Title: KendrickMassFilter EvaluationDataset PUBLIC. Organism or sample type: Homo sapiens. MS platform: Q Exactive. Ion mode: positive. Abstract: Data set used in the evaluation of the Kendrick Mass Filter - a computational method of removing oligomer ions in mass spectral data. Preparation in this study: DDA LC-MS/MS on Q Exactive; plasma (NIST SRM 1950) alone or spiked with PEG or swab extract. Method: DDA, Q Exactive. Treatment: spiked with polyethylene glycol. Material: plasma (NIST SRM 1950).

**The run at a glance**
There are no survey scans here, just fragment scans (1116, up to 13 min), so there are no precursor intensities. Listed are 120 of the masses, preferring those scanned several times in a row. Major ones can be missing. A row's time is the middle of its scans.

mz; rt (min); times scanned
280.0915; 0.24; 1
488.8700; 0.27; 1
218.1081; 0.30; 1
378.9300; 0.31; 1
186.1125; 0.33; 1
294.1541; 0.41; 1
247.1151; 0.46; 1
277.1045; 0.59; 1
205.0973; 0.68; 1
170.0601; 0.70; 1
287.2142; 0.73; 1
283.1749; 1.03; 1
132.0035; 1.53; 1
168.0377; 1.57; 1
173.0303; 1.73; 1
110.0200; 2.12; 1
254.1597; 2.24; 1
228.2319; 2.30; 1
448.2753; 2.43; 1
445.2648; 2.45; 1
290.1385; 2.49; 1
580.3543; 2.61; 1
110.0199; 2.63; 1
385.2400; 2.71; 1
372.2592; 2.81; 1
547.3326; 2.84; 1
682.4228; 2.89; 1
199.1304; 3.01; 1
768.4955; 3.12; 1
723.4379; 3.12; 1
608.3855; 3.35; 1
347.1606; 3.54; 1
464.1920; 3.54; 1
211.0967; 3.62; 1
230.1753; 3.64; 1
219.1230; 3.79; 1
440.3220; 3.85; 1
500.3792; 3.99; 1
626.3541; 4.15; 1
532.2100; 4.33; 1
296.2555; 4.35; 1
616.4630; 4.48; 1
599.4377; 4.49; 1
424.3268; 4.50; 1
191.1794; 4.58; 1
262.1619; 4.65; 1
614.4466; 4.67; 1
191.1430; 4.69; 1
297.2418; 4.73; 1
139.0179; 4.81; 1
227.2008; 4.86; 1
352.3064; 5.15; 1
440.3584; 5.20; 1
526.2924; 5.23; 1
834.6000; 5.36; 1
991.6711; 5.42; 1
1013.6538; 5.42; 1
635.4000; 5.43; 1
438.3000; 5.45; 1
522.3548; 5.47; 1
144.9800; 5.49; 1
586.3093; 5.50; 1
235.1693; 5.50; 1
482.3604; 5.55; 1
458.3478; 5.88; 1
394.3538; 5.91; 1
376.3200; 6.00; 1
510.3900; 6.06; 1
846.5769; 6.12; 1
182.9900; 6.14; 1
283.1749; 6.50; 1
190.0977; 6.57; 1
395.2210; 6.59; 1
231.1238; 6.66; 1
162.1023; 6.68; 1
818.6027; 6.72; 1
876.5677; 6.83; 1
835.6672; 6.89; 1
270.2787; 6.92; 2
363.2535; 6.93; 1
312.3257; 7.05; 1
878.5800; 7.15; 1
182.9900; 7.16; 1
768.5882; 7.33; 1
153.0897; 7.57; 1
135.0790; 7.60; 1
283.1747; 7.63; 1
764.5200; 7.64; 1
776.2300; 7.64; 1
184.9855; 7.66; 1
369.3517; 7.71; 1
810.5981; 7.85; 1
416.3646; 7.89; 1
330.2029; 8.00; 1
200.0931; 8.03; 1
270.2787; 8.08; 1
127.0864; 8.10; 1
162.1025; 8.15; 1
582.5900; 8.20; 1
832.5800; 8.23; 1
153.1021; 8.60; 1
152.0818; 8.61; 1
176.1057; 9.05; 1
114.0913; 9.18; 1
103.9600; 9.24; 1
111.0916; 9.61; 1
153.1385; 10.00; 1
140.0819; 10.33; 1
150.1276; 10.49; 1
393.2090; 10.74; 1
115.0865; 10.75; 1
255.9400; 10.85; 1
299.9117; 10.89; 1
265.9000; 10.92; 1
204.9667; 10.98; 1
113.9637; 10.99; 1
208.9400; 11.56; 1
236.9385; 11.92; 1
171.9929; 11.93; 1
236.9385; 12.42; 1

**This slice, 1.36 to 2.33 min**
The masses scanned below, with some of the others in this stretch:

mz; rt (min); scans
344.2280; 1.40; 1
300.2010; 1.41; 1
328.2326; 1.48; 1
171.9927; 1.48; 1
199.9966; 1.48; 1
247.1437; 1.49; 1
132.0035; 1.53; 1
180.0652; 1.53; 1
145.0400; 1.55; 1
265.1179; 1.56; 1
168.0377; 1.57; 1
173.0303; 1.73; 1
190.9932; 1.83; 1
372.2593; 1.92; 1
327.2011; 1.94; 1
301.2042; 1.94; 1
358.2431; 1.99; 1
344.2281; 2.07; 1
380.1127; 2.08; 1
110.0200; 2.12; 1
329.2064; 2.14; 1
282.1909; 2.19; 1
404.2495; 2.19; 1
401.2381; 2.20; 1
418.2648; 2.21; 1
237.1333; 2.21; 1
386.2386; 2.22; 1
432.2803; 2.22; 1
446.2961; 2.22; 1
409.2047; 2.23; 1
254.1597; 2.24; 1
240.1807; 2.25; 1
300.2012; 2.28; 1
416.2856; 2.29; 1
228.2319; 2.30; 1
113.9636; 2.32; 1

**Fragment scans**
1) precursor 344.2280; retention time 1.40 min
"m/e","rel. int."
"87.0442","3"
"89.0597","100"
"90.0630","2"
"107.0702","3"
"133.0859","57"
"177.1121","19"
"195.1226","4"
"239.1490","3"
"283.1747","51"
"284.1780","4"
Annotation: heptaethylene glycol, OCCOCCOCCOCCOCCOCCOCCO or a close isomer (C14H30O8, [M+NH4]+). Confidence 0.95. Class: Organooxygen compounds.
Chance of each structure for C14H30O8 [M+NH4]+: heptaethylene glycol, OCCOCCOCCOCCOCCOCCOCCO: 46%; something else: 54%
Assigned peaks: 283.1747: C12H27O7+ loss of C2H7NO; 177.1121: C8H17O4+; 133.0859: C6H13O3+; 89.0597: C4H9O2+

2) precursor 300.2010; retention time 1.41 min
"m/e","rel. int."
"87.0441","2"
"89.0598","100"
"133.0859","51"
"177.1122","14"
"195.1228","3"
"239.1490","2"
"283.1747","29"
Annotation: Hexaethylene glycol, OCCOCCOCCOCCOCCOCCO or a close isomer (C12H26O7, [M+NH4]+). Confidence 0.95. Class: Organooxygen compounds.
Chance of each structure for C12H26O7 [M+NH4]+: Hexaethylene glycol, OCCOCCOCCOCCOCCOCCO: 47%; something else: 53%
Assigned peaks: 283.1747: C12H27O7+ loss of NH3; 133.0859: C6H13O3+; 89.0598: C4H9O2+

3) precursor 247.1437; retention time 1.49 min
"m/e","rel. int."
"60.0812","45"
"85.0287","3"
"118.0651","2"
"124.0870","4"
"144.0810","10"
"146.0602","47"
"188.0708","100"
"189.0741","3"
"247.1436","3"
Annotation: [M+H]+, C14H18N2O2, C[N+](C)(C)C(Cc1c[nH]c2ccccc12)C(=O)[O-], Hypaphorine [level 2].
Assigned peaks: 247.1436: precursor; 188.0708: C11H10NO2+ loss of C3H9N; 146.0602: C9H8NO+ loss of C5H11NO; 144.0810: C10H10N+ loss of C4H9NO2; 118.0651: C8H8N+ (*c1c[nH]c2ccccc12); 60.0812: C3H10N+ protonated trimethylamine

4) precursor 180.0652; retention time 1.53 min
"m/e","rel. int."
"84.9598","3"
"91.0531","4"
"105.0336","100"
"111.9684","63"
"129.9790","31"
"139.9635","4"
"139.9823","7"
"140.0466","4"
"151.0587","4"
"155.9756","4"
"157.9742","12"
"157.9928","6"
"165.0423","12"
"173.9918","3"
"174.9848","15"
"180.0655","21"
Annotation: [M+H]+ of C9H9NO3, probably Hippuric acid, O=C(O)CNC(=O)c1ccccc1.

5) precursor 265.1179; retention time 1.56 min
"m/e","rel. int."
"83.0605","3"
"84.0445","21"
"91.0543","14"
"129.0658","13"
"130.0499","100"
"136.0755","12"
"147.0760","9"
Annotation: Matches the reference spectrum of Phenylacetylglutamine. Formula C13H16N2O4, ion [M+H]+, structure N=C(O)CCC(N=C(O)Cc1ccccc1)C(=O)O.
Assigned peaks: 147.0760: C5H11N2O3+ loss of C8H6O; 136.0755: C8H10NO+ (*N=C(O)Cc1ccccc1); 130.0499: C5H8NO3+ (*C(CCC(=N)O)C(=O)O); 129.0658: C5H9N2O2+ loss of C8H8O2; 91.0543: C7H7+ benzyl/tropylium; 84.0445: C4H6NO+ loss of C9H11NO3; 83.0605: C4H7N2+ loss of C9H10O4

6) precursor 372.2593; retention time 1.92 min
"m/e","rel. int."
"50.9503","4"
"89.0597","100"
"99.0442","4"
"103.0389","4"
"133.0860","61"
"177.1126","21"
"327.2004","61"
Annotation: Likely formula C16H34O8 ([M+NH4]+, ion C16H38NO8+). Confidence 0.86. Class: Organooxygen compounds.
Assigned peaks: 327.2004: C14H31O8+ loss of C2H7N; 177.1126: C8H17O4+; 133.0860: C6H13O3+; 99.0442: C5H7O2+; 89.0597: C4H9O2+

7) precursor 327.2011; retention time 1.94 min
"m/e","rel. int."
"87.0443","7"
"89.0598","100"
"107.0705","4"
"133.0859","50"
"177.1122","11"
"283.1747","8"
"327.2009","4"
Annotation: Ion formula C14H31O8+; adduct and structure open. Confidence 1.00.
Assigned peaks: 327.2009: precursor; 283.1747: C12H27O7+ loss of C2H4O; 177.1122: C8H17O4+ loss of C6H14O4; 133.0859: C6H13O3+ loss of C8H18O5; 89.0598: C4H9O2+; 87.0443: C4H7O2+

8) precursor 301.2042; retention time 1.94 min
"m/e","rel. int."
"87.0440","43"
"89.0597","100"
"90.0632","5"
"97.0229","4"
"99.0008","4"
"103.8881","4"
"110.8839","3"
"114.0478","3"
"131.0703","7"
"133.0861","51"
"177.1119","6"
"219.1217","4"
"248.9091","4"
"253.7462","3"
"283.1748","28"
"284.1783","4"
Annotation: By mass alone: 89.0597 C4H9O2+, 87.0440 C4H7O2+. Often a marker: 89.0597 (polyethylene glycol unit); isomers are possible.

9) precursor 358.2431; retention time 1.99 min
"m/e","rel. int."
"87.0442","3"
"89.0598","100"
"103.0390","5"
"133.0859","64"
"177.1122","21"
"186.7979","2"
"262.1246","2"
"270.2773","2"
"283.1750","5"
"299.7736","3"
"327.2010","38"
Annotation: Likely formula C15H32O8 ([M+NH4]+, ion C15H36NO8+). Confidence 0.95.
Assigned peaks: 327.2010: C14H31O8+ loss of CH5N; 283.1750: C12H27O7+ loss of C3H9NO; 177.1122: C8H17O4+; 133.0859: C6H13O3+; 103.0390: C4H7O3+; 89.0598: C4H9O2+

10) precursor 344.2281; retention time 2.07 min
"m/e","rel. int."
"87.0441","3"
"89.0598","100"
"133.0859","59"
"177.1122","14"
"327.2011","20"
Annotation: heptaethylene glycol, OCCOCCOCCOCCOCCOCCOCCO or a close isomer (C14H30O8, [M+NH4]+). Confidence 0.98.
Chance of each structure for C14H30O8 [M+NH4]+: heptaethylene glycol, OCCOCCOCCOCCOCCOCCOCCO: 48%; something else: 52%
Assigned peaks: 327.2011: C14H31O8+ loss of NH3; 177.1122: C8H17O4+; 133.0859: C6H13O3+; 89.0598: C4H9O2+

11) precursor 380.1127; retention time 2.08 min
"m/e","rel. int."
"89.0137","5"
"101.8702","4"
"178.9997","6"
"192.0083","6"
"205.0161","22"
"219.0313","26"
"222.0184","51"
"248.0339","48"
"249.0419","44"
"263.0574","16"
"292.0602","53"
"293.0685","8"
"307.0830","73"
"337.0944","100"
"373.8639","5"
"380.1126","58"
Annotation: The ion is best explained as C21H18NO6+.
Assigned peaks: 380.1126: precursor; 337.0944: C19H15NO5+•; 307.0830: C18H13NO4+•; 292.0602: C17H10NO4+ loss of C4H8O2; 263.0574: C16H9NO3+•

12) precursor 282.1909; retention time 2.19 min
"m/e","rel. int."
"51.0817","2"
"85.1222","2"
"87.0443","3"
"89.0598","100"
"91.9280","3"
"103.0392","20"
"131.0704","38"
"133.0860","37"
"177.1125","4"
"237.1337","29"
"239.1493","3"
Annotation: Ion formula C12H28NO6+; adduct and structure open. Confidence 1.00. Class: Organooxygen compounds.
Assigned peaks: 237.1337: C10H21O6+ loss of C2H7N; 177.1125: C8H17O4+ loss of C4H11NO2; 133.0860: C6H13O3+ loss of C6H15NO3; 131.0704: C6H11O3+; 103.0392: C4H7O3+; 89.0598: C4H9O2+ loss of C8H19NO4

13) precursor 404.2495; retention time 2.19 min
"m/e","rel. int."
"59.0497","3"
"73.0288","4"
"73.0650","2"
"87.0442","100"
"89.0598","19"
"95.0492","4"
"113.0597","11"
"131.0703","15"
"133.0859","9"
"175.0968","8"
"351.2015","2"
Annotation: Ion formula C16H38NO10+; adduct and structure open. Another ion of the same compound would help confirm this. Confidence 0.94.
Assigned peaks: 175.0968: C8H15O4+; 133.0859: C6H13O3+; 131.0703: C6H11O3+; 113.0597: C6H9O2+; 89.0598: C4H9O2+; 87.0442: C4H7O2+

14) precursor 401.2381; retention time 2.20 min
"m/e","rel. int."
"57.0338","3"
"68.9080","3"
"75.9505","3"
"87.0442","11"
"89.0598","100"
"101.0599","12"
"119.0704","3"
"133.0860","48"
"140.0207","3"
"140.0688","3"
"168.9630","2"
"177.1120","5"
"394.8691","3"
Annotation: Likely formula C17H36O10 ([M+H]+, ion C17H37O10+). Confidence 0.97.
Chance of each structure for C17H36O10 [M+H]+: OCCOCCOCCOCCOCC(O)COCCOCCOCCO (in silico): 8%; OCCOCCOCCOCCOCC(CO)OCCOCCOCCO (in silico): 3%; something else: 89%
Assigned peaks: 177.1120: C8H17O4+; 133.0860: C6H13O3+; 101.0599: C5H9O2+; 89.0598: C4H9O2+; 87.0442: C4H7O2+

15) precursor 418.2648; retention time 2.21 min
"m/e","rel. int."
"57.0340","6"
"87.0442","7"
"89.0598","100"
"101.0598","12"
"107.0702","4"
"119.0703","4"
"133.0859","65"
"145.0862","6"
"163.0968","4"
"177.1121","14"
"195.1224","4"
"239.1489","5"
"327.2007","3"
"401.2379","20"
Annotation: Comes out with scan 14, and together they fit one molecule, C17H36O10, as [M+H]+ there and [M+NH4]+ here. That would make the ion C17H40NO10+.
Chance of each structure for C17H36O10 [M+NH4]+: OCCOCCOCCOCCOCCOCC(O)COCCOCCO (in silico): 8%; OCCOCCOCCOCCOCC(O)COCCOCCOCCO (in silico): 7%; something else: 85%
Assigned peaks: 401.2379: C17H37O10+ loss of NH3; 239.1489: C10H23O6+ loss of C7H17NO4; 195.1224: C8H19O5+; 177.1121: C8H17O4+; 145.0862: C7H13O3+; 133.0859: C6H13O3+; 107.0702: C4H11O3+; 101.0598: C5H9O2+; 89.0598: C4H9O2+; 87.0442: C4H7O2+; 57.0340: C3H5O+

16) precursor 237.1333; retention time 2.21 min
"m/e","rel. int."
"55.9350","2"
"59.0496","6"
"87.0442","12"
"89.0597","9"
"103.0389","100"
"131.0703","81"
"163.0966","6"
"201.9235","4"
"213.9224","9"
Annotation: [M+H]+ of C10H20O6, probably ethyl 2-[2-[2-(2-hydroxyethoxy)ethoxy]ethoxy]acetate, CCOC(=O)COCCOCCOCCO. Confidence 0.74.
Chance of each structure for C10H20O6 [M+H]+: ethyl 2-[2-[2-(2-hydroxyethoxy)ethoxy]ethoxy]acetate, CCOC(=O)COCCOCCOCCO: 74%; something else: 26%
Assigned peaks: 163.0966: C7H15O4+ loss of C3H6O2; 131.0703: C6H11O3+ loss of C4H10O3; 103.0389: C4H7O3+ loss of C6H14O3; 89.0597: C4H9O2+ loss of C6H12O4; 87.0442: C4H7O2+ loss of C6H14O4; 59.0496: C3H7O+ loss of C7H14O5

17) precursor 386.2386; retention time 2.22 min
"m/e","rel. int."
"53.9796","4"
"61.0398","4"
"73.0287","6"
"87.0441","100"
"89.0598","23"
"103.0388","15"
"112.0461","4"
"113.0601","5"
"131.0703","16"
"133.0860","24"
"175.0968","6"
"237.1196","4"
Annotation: Likely formula C16H32O9 ([M+NH4]+, ion C16H36NO9+). Confidence 0.97.
Chance of each structure for C16H32O9 [M+NH4]+: CC(=O)OCCOCCOCCOCCOCCOCCOCCO (in silico): 7%; COC(=O)CCOCCOCCOCCOCCOCCOCCO: 3%; something else: 90%
Assigned peaks: 175.0968: C8H15O4+; 133.0860: C6H13O3+; 131.0703: C6H11O3+; 113.0601: C6H9O2+; 103.0388: C4H7O3+; 89.0598: C4H9O2+; 87.0441: C4H7O2+; 73.0287: C3H5O2+

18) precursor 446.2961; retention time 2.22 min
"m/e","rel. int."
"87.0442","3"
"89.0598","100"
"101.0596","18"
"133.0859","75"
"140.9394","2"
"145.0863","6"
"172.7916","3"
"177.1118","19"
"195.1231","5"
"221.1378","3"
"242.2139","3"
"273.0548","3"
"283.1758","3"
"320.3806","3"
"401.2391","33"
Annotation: Likely formula C19H40O10 ([M+NH4]+, ion C19H44NO10+). Confidence 0.95.
Assigned peaks: 401.2391: C17H37O10+ loss of C2H7N; 195.1231: C8H19O5+; 177.1118: C8H17O4+; 145.0863: C7H13O3+; 133.0859: C6H13O3+; 101.0596: C5H9O2+; 89.0598: C4H9O2+

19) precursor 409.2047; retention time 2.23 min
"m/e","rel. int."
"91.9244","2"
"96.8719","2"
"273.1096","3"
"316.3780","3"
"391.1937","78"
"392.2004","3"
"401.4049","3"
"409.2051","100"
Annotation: Ranked ion formulas (unconfirmed): C16H34NaO10+ 0.39; C25H30ClN2O+ 0.16. Precursor loses H2O to 391.1937.

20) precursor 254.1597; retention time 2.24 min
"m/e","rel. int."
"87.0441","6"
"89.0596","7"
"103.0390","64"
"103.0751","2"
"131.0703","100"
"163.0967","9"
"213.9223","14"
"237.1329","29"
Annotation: Elutes with scan 16, and the two masses fit one molecule, C10H20O6, as [M+H]+ there and [M+NH4]+ here. That would make the ion C10H24NO6+.
Assigned peaks: 237.1329: C10H21O6+ loss of NH3; 163.0967: C7H15O4+ loss of C3H9NO2; 131.0703: C6H11O3+; 103.0390: C4H7O3+; 89.0596: C4H9O2+ loss of C6H15NO4; 87.0441: C4H7O2+

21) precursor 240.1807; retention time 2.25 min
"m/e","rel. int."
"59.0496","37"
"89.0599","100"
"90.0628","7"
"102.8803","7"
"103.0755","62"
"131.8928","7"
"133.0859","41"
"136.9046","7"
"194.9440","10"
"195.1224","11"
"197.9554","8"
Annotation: Ion formula probably C10H26NO5+. The call may need more than this one scan. Confidence 0.80.
Chance of each structure for C10H22O5 [M+NH4]+: 3,6,9,12-Tetraoxatetradecan-1-ol, CCOCCOCCOCCOCCO: 36%; something else: 64%
Assigned peaks: 195.1224: C8H19O5+ loss of C2H7N; 103.0755: C5H11O2+; 89.0599: C4H9O2+; 59.0496: C3H7O+

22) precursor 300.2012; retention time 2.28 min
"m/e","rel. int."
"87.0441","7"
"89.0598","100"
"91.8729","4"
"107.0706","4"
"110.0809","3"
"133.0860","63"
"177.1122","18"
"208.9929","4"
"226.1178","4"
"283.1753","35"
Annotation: Hexaethylene glycol, OCCOCCOCCOCCOCCOCCO or a close isomer (C12H26O7, [M+NH4]+). Confidence 0.94. Class: Organooxygen compounds.
Chance of each structure for C12H26O7 [M+NH4]+: Hexaethylene glycol, OCCOCCOCCOCCOCCOCCO: 47%; something else: 53%
Assigned peaks: 283.1753: C12H27O7+ loss of NH3; 133.0860: C6H13O3+; 89.0598: C4H9O2+; 87.0441: C4H7O2+

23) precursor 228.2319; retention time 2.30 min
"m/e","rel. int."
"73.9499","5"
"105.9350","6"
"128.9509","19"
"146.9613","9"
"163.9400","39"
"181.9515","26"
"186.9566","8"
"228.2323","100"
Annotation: Reads as inorganic or metal-containing ion. Confidence 0.80.

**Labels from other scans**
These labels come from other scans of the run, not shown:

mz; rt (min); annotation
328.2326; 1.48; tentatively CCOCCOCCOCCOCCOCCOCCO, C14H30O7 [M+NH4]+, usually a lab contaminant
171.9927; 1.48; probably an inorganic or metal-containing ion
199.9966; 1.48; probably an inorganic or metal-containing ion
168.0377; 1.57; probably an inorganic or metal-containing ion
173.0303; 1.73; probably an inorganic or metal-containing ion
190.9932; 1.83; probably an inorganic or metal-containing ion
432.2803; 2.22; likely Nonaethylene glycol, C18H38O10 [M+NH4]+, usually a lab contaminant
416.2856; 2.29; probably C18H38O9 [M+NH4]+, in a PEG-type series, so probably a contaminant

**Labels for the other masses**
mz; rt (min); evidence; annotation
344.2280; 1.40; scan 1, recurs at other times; heptaethylene glycol or an isomer, C14H30O8 [M+NH4]+, usually a lab contaminant (perhaps background, or a peak's tail)
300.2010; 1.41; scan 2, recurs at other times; Hexaethylene glycol or an isomer, C12H26O7 [M+NH4]+, usually a lab contaminant (perhaps background, or a peak's tail)
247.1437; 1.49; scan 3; putatively Hypaphorine, C14H18N2O2 [M+H]+
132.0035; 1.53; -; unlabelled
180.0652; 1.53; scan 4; likely Hippuric acid, C9H9NO3 [M+H]+
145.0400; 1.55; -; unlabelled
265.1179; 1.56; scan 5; putatively Phenylacetylglutamine, C13H16N2O4 [M+H]+
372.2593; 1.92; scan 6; probably C16H34O8 [M+NH4]+, in a PEG-type series, so probably a contaminant
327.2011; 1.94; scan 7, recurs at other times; C14H31O8+ (perhaps background, or a peak's tail)
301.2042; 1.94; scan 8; unlabelled
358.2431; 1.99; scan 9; probably C15H32O8 [M+NH4]+
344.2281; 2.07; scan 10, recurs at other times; heptaethylene glycol or an isomer, C14H30O8 [M+NH4]+, usually a lab contaminant (perhaps background, or a peak's tail)
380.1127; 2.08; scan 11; C21H18NO6+
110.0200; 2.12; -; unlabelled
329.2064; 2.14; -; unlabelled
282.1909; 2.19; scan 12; C12H28NO6+
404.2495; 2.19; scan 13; probably C16H38NO10+, in a PEG-type series, so probably a contaminant
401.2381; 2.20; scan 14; probably C17H36O10 [M+H]+
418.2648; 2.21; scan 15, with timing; probably [M+NH4]+ of the molecule that gives 401.2381 (C17H36O10)
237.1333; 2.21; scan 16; likely ethyl 2-[2-[2-(2-hydroxyethoxy)ethoxy]ethoxy]acetate, C10H20O6 [M+H]+, usually a lab contaminant
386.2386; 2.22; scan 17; probably C16H32O9 [M+NH4]+
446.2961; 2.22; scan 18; probably C19H40O10 [M+NH4]+, in a PEG-type series, so probably a contaminant
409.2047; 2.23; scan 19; unlabelled
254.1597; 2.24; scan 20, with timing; probably [M+NH4]+ of the molecule that gives 237.1333 (C10H20O6), usually a lab contaminant
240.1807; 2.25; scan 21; tentatively C10H26NO5+
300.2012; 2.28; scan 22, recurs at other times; Hexaethylene glycol or an isomer, C12H26O7 [M+NH4]+, usually a lab contaminant (perhaps background, or a peak's tail)
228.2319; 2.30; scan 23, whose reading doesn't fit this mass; unlabelled
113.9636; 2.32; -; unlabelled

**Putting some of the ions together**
- At 2.20 min, 2 masses probably come from one molecule, C17H36O10: 401.2381 [M+H]+ and 418.2648 [M+NH4]+.
- At 2.21 min, 2 masses probably come from one molecule, likely ethyl 2-[2-[2-(2-hydroxyethoxy)ethoxy]ethoxy]acetate (C10H20O6), usually a lab contaminant: 237.1333 [M+H]+ and 254.1597 [M+NH4]+.